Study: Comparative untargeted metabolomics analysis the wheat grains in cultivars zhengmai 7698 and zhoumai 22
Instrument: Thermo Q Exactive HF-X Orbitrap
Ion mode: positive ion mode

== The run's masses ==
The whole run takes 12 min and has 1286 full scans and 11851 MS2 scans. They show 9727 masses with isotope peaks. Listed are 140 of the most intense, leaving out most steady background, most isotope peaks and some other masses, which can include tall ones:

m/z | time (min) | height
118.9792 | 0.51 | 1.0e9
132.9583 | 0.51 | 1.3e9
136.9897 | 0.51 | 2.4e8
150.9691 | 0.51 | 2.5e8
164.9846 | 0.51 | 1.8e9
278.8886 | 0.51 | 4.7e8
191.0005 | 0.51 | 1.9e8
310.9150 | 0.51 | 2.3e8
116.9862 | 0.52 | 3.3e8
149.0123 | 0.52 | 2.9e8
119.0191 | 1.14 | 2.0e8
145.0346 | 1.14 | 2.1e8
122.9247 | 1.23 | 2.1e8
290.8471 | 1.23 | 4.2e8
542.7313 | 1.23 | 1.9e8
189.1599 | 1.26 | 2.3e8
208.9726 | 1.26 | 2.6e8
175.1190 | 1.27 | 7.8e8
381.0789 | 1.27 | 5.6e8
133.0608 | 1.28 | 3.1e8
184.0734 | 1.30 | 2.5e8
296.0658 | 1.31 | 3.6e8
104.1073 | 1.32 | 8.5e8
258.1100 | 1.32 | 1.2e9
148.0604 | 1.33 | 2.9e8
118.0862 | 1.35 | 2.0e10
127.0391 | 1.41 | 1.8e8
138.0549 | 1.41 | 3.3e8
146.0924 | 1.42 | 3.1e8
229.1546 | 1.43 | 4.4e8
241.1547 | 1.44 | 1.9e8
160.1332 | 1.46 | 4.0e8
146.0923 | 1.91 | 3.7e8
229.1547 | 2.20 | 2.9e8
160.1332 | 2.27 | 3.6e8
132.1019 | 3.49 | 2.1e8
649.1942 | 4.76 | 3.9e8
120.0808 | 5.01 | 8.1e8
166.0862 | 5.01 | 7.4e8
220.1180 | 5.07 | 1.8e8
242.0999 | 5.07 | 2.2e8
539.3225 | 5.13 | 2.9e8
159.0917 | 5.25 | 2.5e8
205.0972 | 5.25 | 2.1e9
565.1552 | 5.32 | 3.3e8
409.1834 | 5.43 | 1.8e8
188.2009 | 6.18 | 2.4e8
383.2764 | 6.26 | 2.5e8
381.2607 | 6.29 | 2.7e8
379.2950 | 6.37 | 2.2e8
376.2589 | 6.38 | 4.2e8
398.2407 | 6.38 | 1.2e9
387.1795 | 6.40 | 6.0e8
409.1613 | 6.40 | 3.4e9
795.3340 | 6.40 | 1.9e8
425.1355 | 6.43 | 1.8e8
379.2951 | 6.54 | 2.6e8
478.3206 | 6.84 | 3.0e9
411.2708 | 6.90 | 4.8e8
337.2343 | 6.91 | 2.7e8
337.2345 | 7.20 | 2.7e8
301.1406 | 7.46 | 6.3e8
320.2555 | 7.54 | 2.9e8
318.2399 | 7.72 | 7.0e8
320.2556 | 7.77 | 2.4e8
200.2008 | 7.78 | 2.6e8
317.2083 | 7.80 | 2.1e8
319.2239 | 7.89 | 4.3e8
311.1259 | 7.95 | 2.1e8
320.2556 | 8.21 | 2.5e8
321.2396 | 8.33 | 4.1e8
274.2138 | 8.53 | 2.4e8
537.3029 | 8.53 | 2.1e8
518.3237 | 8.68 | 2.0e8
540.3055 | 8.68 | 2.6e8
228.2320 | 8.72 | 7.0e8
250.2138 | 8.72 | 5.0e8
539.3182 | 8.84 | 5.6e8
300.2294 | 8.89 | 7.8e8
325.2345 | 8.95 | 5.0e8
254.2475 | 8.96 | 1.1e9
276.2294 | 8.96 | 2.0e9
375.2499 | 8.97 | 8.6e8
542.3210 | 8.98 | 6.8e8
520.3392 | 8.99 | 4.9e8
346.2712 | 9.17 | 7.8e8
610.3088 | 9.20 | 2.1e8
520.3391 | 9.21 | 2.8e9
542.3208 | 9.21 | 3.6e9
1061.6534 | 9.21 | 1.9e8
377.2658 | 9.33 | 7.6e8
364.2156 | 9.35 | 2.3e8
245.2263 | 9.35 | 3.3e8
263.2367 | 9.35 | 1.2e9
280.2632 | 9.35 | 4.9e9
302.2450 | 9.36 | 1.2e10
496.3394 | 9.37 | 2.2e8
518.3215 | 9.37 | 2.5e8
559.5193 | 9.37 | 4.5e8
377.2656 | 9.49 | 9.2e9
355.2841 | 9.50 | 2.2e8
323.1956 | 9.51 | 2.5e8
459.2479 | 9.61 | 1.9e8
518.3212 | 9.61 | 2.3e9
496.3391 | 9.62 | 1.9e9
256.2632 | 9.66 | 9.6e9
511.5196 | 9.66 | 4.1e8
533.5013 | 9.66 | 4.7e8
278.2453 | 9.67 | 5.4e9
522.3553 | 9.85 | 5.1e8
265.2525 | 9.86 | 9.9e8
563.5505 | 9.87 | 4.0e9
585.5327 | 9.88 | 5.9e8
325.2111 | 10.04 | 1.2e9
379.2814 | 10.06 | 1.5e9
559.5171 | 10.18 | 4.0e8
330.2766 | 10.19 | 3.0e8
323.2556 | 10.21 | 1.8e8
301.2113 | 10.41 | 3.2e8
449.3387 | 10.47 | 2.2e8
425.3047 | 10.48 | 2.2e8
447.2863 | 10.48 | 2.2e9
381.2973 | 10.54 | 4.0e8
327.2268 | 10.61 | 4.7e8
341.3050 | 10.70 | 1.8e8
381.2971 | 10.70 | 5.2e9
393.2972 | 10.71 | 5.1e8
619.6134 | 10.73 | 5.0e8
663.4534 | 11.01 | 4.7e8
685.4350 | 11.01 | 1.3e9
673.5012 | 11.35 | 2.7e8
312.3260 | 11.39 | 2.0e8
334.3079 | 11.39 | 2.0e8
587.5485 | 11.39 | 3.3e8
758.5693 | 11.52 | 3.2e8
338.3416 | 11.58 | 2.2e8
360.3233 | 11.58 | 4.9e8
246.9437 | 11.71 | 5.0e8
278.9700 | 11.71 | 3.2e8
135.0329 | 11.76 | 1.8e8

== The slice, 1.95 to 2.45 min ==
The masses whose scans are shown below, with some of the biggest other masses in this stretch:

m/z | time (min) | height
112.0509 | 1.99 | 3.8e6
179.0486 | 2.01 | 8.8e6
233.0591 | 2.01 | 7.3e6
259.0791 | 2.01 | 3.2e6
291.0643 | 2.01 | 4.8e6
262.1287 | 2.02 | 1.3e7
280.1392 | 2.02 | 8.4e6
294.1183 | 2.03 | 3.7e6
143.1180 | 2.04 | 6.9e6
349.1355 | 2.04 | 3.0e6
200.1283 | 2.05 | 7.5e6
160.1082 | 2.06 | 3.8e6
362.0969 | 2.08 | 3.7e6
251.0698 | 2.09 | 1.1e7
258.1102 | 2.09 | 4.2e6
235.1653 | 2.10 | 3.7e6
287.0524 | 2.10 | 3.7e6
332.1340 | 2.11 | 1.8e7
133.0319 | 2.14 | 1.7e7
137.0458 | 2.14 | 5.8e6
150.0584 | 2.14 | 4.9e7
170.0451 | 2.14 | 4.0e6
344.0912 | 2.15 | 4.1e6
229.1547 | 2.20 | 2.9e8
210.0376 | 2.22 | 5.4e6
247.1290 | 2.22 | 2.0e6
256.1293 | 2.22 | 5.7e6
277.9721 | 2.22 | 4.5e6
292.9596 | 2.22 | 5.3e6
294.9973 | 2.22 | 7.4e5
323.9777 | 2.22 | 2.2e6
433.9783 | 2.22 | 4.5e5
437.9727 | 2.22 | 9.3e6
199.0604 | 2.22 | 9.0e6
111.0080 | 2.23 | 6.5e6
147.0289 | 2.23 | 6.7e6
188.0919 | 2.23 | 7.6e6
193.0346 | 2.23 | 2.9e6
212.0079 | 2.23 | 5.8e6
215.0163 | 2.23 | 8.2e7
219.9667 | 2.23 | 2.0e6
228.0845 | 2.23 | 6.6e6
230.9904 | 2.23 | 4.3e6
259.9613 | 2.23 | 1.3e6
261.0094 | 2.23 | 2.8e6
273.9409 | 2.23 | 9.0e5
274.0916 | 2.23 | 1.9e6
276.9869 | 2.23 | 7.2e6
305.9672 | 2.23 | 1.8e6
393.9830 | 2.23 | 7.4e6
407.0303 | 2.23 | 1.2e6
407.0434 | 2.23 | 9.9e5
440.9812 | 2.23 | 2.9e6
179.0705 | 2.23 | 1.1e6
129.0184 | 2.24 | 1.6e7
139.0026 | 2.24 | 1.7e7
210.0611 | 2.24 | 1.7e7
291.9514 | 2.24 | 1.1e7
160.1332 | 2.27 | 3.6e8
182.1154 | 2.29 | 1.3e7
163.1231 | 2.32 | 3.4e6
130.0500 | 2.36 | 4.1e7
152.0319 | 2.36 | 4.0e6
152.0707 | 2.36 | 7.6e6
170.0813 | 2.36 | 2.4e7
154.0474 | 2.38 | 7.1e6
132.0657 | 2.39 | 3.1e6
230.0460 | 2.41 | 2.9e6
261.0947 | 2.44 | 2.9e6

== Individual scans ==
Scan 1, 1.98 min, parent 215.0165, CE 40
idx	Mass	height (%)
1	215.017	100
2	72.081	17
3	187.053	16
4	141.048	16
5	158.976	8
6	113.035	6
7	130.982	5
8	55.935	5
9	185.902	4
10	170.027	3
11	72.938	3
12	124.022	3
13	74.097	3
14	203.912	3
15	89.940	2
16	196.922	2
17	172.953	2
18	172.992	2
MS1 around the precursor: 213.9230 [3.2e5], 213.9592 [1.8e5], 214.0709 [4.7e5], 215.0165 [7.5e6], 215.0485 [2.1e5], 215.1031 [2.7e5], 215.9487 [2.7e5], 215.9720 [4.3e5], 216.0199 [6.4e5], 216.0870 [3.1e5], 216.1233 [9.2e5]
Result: The ion is C6H8NaO7+. A better scan would help confirm this.

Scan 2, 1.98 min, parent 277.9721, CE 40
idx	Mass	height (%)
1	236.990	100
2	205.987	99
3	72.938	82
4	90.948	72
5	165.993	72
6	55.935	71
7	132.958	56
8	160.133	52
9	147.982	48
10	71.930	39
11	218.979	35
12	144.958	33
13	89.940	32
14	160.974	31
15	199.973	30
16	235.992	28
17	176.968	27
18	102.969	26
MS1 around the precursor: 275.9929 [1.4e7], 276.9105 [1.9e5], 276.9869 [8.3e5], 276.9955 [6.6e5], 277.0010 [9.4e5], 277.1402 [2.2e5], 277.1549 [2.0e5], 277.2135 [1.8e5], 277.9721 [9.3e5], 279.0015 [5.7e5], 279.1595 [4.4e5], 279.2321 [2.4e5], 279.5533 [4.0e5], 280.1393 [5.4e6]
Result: Likely inorganic or metal-containing ion.

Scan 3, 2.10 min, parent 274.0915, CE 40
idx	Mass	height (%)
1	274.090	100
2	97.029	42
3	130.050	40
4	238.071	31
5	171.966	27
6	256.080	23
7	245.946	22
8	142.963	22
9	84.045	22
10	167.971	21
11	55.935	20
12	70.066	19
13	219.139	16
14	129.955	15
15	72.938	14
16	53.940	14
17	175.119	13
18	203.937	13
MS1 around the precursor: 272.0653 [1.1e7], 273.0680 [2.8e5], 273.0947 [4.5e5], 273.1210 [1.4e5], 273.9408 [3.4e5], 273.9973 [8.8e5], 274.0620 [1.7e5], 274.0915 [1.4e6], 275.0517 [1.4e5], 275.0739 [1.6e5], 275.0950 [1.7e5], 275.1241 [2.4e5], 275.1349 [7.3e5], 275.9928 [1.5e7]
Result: Losses from the precursor: 2 H2O to 238.071. By mass alone: 130.050 C5H8NO3+, 97.029 C5H5O2+, 84.045 C4H6NO+, 70.066 C4H8N+. The spectrum may be mixed.

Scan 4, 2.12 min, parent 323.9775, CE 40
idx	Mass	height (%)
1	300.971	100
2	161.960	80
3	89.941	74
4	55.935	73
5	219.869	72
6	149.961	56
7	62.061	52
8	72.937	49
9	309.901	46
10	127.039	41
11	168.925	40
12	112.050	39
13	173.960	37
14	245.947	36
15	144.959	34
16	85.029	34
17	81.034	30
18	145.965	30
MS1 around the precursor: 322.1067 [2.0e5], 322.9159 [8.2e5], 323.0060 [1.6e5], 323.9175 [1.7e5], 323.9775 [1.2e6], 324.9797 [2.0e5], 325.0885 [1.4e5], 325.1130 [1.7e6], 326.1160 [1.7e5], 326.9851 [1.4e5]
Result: Likely inorganic or metal-containing ion.

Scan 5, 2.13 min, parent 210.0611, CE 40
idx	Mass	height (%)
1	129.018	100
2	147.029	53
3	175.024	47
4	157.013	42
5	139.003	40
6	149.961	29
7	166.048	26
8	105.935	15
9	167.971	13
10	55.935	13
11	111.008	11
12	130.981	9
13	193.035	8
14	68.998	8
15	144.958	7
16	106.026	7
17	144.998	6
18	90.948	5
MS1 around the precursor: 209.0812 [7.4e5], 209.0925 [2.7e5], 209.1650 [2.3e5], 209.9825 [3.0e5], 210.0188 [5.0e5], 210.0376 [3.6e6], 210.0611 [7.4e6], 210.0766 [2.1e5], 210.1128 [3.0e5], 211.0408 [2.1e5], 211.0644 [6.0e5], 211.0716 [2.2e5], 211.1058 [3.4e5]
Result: Elutes with scan 1, and the two masses fit one molecule, C6H8O7, as [M+Na]+ there and [M+NH4]+ here. Likely Citric acid, O=C(O)CC(O)(CC(=O)O)C(=O)O (C6H8O7, [M+NH4]+).
Assigned peaks:
- 68.998 C3HO2+
- 111.008 C5H3O3+
- 129.018 C5H5O4+
- 147.029 C5H7O5+ (loss of CH5NO2)
- 157.013 C6H5O5+ (loss of 2 H2O + NH3)
- 175.024 C6H7O6+ (loss of H2O + NH3)
- 193.035 C6H9O7+ (loss of NH3)
Chance of each structure for C6H8O7 [M+NH4]+:
- Citric acid, O=C(O)CC(O)(CC(=O)O)C(=O)O: 87%
- not listed: 13%

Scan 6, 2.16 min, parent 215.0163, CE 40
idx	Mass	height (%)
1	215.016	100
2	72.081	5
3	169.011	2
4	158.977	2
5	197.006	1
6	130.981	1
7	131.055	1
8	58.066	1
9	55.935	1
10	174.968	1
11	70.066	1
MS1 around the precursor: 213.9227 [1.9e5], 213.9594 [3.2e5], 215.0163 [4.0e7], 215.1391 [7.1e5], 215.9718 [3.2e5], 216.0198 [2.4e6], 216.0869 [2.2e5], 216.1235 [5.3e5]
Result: Elutes with scan 5, and the two masses fit one molecule, C6H8O7, as [M+NH4]+ there and [M+Na]+ here. Without that clue: Losses from the precursor: H2O to 197.006, CH2O2 to 169.011.

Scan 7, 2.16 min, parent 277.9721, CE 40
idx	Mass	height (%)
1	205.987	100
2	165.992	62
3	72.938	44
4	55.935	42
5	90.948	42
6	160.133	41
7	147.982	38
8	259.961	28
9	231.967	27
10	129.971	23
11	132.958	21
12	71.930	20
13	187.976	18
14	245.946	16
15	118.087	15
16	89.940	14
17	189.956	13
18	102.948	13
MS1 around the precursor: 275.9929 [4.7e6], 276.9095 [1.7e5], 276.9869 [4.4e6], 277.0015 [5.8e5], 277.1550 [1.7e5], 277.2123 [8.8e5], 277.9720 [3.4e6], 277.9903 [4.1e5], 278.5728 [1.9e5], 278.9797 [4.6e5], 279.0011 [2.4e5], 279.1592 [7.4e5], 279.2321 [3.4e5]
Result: Likely inorganic or metal-containing ion.

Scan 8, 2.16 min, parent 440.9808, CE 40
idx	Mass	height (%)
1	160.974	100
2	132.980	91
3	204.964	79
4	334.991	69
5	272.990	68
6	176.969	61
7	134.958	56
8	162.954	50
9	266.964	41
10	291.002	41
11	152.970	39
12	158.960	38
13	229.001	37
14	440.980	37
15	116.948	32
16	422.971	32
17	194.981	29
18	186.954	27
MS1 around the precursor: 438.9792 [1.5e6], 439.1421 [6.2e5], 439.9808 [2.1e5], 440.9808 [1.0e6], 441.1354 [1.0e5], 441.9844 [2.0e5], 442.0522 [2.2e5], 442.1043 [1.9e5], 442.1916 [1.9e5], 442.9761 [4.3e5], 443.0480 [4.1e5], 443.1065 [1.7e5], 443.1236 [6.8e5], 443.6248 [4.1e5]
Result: Likely inorganic or metal-containing ion.

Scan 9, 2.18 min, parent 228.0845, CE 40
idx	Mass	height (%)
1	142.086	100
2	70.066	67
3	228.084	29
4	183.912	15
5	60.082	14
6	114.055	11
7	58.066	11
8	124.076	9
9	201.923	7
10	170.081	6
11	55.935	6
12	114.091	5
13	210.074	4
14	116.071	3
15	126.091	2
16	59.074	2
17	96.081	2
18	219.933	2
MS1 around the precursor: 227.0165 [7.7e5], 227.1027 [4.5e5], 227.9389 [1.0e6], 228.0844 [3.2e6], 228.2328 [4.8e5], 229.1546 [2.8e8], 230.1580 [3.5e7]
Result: The ion is C8H15NNaO5+. Another ion of the same compound would help confirm this.
Assigned peaks:
- 58.066 C3H8N+
- 60.082 C3H10N+
- 70.066 C4H8N+
- 114.055 C5H8NO2+
- 114.091 C6H12NO+
- 124.076 C7H10NO+
- 142.086 C7H12NO2+ (loss of CH3NaO3)
- 170.081 C8H12NO3+
- 228.084 precursor

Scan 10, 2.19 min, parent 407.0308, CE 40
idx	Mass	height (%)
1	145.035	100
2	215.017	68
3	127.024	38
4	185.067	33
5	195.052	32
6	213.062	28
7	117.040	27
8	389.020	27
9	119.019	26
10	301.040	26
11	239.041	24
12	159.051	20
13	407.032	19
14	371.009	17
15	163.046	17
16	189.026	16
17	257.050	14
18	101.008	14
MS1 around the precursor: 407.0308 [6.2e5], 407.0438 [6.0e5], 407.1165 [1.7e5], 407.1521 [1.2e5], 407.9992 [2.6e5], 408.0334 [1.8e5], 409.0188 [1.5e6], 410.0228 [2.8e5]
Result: Ranked ion formulas (unconfirmed): C18H10F3N2O4S+ 0.93. Top candidate: [M+H]+ of C18H9F3N2O4S. The spectrum may be mixed.

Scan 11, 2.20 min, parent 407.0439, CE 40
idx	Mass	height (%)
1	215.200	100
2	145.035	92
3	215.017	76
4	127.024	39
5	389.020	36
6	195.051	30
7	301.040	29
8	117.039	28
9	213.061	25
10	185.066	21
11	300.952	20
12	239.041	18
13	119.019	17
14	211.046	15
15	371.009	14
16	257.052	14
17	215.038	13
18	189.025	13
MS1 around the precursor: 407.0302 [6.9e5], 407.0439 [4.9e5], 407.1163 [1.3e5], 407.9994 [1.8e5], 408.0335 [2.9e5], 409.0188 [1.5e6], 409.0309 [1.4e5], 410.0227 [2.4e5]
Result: Elutes with scan 5, and the two masses fit one molecule, C6H8O7, as [M+NH4]+ there and [2M+Na]+ here. That would make the ion C12H16NaO14+.

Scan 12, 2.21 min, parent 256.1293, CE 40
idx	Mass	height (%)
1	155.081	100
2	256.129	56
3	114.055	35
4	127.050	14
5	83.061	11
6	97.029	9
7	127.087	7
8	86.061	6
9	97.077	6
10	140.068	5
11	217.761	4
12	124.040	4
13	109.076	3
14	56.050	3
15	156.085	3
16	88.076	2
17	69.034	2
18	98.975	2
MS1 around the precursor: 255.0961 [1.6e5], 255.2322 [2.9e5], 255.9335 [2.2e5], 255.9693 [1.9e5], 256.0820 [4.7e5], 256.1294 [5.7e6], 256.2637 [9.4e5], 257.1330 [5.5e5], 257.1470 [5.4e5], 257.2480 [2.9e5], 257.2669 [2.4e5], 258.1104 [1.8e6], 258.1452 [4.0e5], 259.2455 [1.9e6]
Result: The ion is C11H18N3O4+. Likely class: Carboxylic acids and derivatives.
Assigned peaks:
- 83.061 C4H7N2+
- 86.061 C4H8NO+
- 97.029 C5H5O2+
- 97.077 C5H9N2+
- 114.055 C5H8NO2+
- 127.050 C5H7N2O2+
- 127.087 C6H11N2O+
- 155.081 C7H11N2O2+
- 256.129 precursor

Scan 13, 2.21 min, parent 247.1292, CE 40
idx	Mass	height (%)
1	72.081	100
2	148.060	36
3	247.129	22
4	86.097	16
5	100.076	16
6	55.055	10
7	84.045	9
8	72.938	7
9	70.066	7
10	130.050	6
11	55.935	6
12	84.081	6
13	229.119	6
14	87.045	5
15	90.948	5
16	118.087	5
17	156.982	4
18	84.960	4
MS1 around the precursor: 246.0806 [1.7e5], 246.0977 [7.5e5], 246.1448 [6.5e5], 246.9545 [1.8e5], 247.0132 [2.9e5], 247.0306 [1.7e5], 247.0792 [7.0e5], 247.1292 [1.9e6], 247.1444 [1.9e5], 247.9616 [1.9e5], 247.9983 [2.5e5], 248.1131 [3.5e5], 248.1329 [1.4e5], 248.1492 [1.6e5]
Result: Formula C10H18N2O5, ion [M+H]+. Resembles Val-Glu (CC(C)C(N)C(=O)NC(CCC(=O)O)C(=O)O) but not peak for peak; possibly an isomer.
Assigned peaks:
- 55.055 C4H7+
- 72.081 C4H10N+
- 84.045 C4H6NO+
- 130.050 C5H8NO3+
- 148.060 C5H10NO4+ (loss of C5H9NO)
- 247.129 precursor

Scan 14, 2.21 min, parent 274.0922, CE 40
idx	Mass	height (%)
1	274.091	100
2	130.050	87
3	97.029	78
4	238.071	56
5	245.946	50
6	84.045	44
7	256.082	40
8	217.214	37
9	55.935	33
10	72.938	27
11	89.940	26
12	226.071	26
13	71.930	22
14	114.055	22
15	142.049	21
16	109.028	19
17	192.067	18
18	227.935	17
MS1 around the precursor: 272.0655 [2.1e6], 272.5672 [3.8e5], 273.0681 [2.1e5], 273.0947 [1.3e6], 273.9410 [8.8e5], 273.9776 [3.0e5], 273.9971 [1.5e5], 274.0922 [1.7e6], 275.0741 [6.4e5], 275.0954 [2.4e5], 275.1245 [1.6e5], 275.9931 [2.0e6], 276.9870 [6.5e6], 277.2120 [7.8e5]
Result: Losses from the precursor: H2O to 256.082, 2 H2O to 238.071, C5H8O4 to 142.049. Ranked ion formulas (unconfirmed): C11H16NO7+ 0.93. Top candidate: [M+H]+ of C11H15NO7. Under C11H16NO7+: assigned product ions: 256.082 C11H14NO6+, 238.071 C11H12NO5+, 226.071 C10H12NO5+, 192.067 C10H10NO3+, 142.049 C6H8NO3+, 130.050 C5H8NO3+, 114.055 C5H8NO2+, 109.028 C6H5O2+, 97.029 C5H5O2+, 84.045 C4H6NO+.

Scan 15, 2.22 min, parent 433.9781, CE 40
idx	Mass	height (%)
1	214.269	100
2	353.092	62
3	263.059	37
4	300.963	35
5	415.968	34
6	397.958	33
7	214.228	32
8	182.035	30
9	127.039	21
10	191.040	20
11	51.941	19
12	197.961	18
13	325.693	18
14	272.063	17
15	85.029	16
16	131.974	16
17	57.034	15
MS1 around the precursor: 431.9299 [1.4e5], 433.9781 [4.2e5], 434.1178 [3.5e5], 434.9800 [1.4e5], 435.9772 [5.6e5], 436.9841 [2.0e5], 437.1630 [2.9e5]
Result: Losses from the precursor: H2O to 415.968, 2 H2O to 397.958. By mass alone: 85.029 C4H5O2+.

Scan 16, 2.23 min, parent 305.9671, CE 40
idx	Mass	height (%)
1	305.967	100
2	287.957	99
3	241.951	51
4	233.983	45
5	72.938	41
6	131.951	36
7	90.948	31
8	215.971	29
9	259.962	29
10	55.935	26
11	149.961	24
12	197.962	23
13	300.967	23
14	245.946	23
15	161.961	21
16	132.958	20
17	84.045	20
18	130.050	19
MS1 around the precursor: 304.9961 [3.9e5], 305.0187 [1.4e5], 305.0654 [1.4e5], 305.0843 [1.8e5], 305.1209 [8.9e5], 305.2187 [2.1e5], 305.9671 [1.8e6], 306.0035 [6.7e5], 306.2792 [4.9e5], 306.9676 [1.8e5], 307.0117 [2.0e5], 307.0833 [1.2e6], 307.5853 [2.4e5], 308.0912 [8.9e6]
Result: Likely inorganic or metal-containing ion.

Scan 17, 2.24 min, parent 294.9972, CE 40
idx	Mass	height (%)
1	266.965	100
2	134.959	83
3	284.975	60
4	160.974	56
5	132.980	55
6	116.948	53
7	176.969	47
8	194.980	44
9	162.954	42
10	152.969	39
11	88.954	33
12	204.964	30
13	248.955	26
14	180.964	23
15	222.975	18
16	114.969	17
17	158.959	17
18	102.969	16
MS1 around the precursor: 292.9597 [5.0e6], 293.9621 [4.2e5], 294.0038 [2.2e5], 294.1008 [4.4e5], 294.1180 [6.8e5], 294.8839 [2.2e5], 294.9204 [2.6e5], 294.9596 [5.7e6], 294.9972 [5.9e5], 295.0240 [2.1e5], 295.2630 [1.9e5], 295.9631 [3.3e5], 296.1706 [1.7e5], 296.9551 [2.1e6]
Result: Likely inorganic or metal-containing ion. The spectrum may be mixed.

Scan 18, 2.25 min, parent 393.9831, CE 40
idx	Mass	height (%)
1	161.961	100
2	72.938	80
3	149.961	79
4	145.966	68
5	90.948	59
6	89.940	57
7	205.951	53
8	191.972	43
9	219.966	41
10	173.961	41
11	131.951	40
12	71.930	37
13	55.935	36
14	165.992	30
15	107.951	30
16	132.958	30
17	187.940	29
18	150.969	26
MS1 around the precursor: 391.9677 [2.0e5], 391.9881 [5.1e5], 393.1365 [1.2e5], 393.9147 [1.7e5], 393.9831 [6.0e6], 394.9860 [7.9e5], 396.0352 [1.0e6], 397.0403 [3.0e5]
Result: Likely inorganic or metal-containing ion.

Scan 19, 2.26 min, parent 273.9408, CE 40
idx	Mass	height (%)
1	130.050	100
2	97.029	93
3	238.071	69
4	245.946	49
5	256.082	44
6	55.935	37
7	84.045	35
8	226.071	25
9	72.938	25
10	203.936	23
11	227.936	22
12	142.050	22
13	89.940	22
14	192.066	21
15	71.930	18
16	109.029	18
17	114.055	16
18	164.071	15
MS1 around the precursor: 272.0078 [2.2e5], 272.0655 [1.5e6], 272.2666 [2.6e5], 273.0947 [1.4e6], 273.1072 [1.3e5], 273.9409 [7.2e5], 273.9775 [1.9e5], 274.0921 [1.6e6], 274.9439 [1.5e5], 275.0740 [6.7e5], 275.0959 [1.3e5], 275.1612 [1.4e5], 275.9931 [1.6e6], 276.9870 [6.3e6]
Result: Likely inorganic or metal-containing ion. The spectrum may be mixed.

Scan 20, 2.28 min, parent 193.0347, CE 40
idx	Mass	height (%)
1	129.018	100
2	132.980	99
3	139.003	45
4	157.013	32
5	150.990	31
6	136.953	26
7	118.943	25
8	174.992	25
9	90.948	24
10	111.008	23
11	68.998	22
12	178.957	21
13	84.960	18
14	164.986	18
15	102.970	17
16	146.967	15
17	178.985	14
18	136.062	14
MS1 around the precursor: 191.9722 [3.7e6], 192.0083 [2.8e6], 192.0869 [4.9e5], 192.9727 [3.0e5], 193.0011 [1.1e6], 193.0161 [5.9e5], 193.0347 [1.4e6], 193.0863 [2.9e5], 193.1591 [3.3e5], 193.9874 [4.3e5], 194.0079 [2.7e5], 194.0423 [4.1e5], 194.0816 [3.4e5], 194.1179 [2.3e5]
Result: Elutes with scan 5, and together they fit one molecule, C6H8O7, as [M+NH4]+ there and [M+H]+ here. So this ion is probably C6H9O7+.

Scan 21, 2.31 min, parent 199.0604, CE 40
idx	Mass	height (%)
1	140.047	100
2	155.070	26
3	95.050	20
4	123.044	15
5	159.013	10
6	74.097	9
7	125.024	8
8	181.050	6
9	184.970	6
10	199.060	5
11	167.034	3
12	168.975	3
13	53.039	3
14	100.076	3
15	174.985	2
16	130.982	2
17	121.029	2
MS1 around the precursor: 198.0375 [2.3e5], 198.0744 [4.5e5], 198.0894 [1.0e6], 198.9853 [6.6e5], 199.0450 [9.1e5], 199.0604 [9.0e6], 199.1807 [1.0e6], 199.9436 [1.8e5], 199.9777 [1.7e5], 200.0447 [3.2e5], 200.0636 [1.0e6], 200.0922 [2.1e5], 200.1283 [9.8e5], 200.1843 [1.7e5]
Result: C9H10O5, seen as [M+H]+. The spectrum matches Syringic acid, COc1cc(C(=O)O)cc(OC)c1O (MSI level 2).
Assigned peaks:
- 95.050 C6H7O+
- 121.029 C7H5O2+ (loss of C2H6O3)
- 123.044 C7H7O2+ (loss of C2H4O3)
- 125.024 C6H5O3+ (loss of C3H6O2)
- 140.047 C7H8O3+•
- 155.070 C8H11O3+ (loss of CO2)
- 167.034 C8H7O4+ (loss of CH4O)
- 181.050 C9H9O4+ (loss of H2O)
- 199.060 precursor

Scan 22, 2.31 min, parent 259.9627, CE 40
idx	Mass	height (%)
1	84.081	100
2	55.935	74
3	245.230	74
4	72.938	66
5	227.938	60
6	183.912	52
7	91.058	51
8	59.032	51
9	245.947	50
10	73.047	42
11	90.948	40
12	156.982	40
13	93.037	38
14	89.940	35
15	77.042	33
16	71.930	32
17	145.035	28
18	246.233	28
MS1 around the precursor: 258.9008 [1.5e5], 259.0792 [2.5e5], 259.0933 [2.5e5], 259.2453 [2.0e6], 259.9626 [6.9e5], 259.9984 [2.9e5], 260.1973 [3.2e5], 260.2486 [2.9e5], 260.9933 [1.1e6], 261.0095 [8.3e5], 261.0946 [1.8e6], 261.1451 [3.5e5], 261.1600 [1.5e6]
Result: Losses from the precursor: CH4O to 227.938. The spectrum may be mixed.

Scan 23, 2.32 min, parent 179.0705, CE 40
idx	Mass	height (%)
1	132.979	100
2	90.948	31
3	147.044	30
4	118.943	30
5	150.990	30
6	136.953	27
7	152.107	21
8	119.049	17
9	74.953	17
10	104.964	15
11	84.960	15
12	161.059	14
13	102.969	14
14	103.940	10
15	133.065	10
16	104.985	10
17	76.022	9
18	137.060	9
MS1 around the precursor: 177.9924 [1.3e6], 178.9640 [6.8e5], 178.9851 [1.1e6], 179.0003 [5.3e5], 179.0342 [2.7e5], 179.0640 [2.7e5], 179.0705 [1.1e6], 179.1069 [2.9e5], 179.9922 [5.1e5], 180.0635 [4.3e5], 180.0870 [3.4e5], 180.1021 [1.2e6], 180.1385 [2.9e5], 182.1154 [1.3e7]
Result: Losses from the precursor: CH4O to 147.044. The spectrum may be mixed.

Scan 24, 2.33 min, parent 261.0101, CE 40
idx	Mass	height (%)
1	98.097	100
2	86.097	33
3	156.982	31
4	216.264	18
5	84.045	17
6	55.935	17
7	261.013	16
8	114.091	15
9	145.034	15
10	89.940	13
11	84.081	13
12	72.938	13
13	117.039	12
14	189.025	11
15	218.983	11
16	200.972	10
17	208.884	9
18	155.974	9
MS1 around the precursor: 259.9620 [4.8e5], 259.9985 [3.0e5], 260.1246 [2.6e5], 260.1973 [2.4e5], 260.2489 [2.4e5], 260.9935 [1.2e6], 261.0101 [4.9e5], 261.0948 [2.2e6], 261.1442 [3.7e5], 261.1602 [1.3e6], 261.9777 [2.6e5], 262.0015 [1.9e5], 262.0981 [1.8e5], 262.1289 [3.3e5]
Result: No annotation. The spectrum may be mixed.

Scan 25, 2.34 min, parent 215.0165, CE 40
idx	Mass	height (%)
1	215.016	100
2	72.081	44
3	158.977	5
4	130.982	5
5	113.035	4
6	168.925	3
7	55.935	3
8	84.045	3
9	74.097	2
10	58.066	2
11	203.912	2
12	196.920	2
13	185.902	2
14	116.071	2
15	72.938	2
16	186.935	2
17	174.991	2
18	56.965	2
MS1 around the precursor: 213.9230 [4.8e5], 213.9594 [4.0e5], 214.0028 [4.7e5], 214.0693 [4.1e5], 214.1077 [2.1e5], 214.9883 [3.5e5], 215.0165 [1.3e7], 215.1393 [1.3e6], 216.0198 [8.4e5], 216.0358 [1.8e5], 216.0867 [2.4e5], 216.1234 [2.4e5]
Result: This mass peaks at the same time as that of scan 5, and together they fit one molecule, C6H8O7, as [M+NH4]+ there and [M+Na]+ here. So this ion is probably C6H8NaO7+.

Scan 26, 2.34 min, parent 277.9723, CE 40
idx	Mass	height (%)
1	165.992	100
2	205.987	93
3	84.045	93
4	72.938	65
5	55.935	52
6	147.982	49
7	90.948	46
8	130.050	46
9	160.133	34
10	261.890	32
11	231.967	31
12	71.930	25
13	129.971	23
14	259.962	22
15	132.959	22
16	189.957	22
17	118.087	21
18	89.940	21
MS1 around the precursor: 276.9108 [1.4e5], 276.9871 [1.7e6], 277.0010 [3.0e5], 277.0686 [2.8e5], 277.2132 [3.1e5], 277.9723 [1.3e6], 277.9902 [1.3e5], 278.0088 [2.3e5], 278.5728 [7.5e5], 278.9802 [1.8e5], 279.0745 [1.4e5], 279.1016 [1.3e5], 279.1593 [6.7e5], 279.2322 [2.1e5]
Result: Likely inorganic or metal-containing ion.

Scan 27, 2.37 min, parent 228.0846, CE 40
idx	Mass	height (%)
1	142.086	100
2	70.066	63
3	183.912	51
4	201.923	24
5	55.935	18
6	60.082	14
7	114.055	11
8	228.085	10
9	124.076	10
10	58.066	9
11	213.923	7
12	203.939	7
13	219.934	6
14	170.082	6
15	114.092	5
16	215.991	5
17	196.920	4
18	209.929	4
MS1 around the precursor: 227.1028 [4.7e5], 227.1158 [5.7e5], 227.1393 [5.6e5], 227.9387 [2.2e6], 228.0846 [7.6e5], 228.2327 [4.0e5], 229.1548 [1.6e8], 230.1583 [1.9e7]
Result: Ion formula probably C8H15NNaO5+. Another ion of the same compound would help confirm this. The spectrum may be mixed.
Assigned peaks:
- 58.066 C3H8N+
- 60.082 C3H10N+
- 70.066 C4H8N+
- 114.055 C5H8NO2+
- 114.092 C6H12NO+
- 124.076 C7H10NO+
- 142.086 C7H12NO2+ (loss of CH3NaO3)
- 170.082 C8H12NO3+
- 228.085 precursor

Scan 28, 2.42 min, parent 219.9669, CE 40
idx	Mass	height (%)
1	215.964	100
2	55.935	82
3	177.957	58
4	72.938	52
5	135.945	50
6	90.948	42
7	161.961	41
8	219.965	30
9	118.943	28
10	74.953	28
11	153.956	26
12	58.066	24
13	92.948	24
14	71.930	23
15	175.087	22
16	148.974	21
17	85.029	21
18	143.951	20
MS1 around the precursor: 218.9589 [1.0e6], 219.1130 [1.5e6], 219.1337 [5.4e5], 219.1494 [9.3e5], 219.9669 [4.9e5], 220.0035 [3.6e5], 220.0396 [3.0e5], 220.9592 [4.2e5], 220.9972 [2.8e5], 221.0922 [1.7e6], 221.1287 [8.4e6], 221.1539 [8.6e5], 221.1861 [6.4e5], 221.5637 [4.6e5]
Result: Likely inorganic or metal-containing ion. The spectrum may be mixed.

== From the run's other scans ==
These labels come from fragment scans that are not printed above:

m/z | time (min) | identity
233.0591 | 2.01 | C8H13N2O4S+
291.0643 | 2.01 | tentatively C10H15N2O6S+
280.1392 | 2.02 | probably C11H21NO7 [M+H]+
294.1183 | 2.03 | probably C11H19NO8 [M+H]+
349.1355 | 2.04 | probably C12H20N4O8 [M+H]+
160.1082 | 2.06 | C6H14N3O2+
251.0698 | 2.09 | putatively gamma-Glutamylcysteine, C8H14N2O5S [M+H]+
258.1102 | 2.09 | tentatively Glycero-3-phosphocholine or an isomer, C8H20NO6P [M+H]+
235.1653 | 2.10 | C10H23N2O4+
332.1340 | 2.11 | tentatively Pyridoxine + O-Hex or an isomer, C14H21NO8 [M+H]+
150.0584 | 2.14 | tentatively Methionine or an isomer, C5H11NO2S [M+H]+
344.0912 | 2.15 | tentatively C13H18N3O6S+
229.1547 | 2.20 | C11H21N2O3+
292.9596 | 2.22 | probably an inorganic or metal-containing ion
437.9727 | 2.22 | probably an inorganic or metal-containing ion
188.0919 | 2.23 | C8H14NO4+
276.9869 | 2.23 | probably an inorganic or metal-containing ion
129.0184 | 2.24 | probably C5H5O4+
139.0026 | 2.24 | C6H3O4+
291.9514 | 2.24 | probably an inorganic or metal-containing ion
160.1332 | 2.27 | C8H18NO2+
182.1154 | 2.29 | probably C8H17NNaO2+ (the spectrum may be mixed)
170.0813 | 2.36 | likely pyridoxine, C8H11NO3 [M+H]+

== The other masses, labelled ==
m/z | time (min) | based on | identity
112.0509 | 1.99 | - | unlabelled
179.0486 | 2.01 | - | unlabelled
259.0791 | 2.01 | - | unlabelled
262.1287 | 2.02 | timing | probably [M+H-H2O]+ of the molecule that gives 280.1392 (C11H21NO7)
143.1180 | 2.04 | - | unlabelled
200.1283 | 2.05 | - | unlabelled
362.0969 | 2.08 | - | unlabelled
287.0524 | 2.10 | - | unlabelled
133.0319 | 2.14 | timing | probably [M+H-NH3]+ of the molecule that gives 150.0584 (tentatively Methionine or an isomer)
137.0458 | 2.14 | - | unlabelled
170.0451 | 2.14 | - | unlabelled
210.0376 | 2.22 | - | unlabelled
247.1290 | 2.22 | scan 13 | tentatively Val-Glu or an isomer, C10H18N2O5 [M+H]+
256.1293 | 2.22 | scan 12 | C11H18N3O4+
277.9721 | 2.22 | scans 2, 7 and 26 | probably an inorganic or metal-containing ion
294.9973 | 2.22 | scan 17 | probably an inorganic or metal-containing ion
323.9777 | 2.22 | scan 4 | probably an inorganic or metal-containing ion
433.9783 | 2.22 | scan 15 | unlabelled
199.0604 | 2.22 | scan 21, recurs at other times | putatively Syringic acid, C9H10O5 [M+H]+ (perhaps background, or a peak's tail)
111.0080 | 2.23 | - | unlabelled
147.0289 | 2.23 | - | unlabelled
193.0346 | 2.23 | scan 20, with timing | probably [M+H]+ of the molecule that gives 210.0611 (likely Citric acid)
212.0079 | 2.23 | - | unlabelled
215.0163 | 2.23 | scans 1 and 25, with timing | probably [M+Na]+ of the molecule that gives 210.0611 (likely Citric acid)
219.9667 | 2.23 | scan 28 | probably an inorganic or metal-containing ion
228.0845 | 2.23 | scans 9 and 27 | probably C8H15NNaO5+
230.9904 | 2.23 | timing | probably [M+K]+ of the molecule that gives 210.0611 (likely Citric acid)
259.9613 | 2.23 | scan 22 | unlabelled
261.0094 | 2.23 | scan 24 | unlabelled
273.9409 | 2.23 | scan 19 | probably an inorganic or metal-containing ion
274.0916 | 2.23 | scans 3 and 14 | unlabelled
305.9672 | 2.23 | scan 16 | probably an inorganic or metal-containing ion
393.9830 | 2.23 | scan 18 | probably an inorganic or metal-containing ion
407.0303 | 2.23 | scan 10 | unlabelled
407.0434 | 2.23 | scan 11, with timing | probably [2M+Na]+ of the molecule that gives 210.0611 (likely Citric acid)
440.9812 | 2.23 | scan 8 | probably an inorganic or metal-containing ion
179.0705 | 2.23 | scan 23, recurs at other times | unlabelled (perhaps background, or a peak's tail)
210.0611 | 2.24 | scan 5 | likely Citric acid, C6H8O7 [M+NH4]+
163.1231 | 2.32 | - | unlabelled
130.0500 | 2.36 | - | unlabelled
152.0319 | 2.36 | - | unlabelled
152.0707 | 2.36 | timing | probably [M+H-H2O]+ of the molecule that gives 170.0813 (likely pyridoxine)
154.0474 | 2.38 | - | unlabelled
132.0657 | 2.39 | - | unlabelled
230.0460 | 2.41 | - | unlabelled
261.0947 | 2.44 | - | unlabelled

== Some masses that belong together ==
- At 2.02 min, 2 masses probably come from one molecule, C11H21NO7: 280.1392 [M+H]+ and 262.1287 [M+H-H2O]+.
- At 2.14 min, 2 masses probably come from one molecule, tentatively Methionine or an isomer (C5H11NO2S): 150.0584 [M+H]+ and 133.0319 [M+H-NH3]+.
- At 2.24 min, 5 masses probably come from one molecule, likely Citric acid (C6H8O7): 210.0611 [M+NH4]+, 193.0346 [M+H]+, 215.0163 [M+Na]+, 230.9904 [M+K]+ and 407.0434 [2M+Na]+.
- At 2.36 min, 2 masses probably come from one molecule, likely pyridoxine (C8H11NO3): 170.0813 [M+H]+ and 152.0707 [M+H-H2O]+.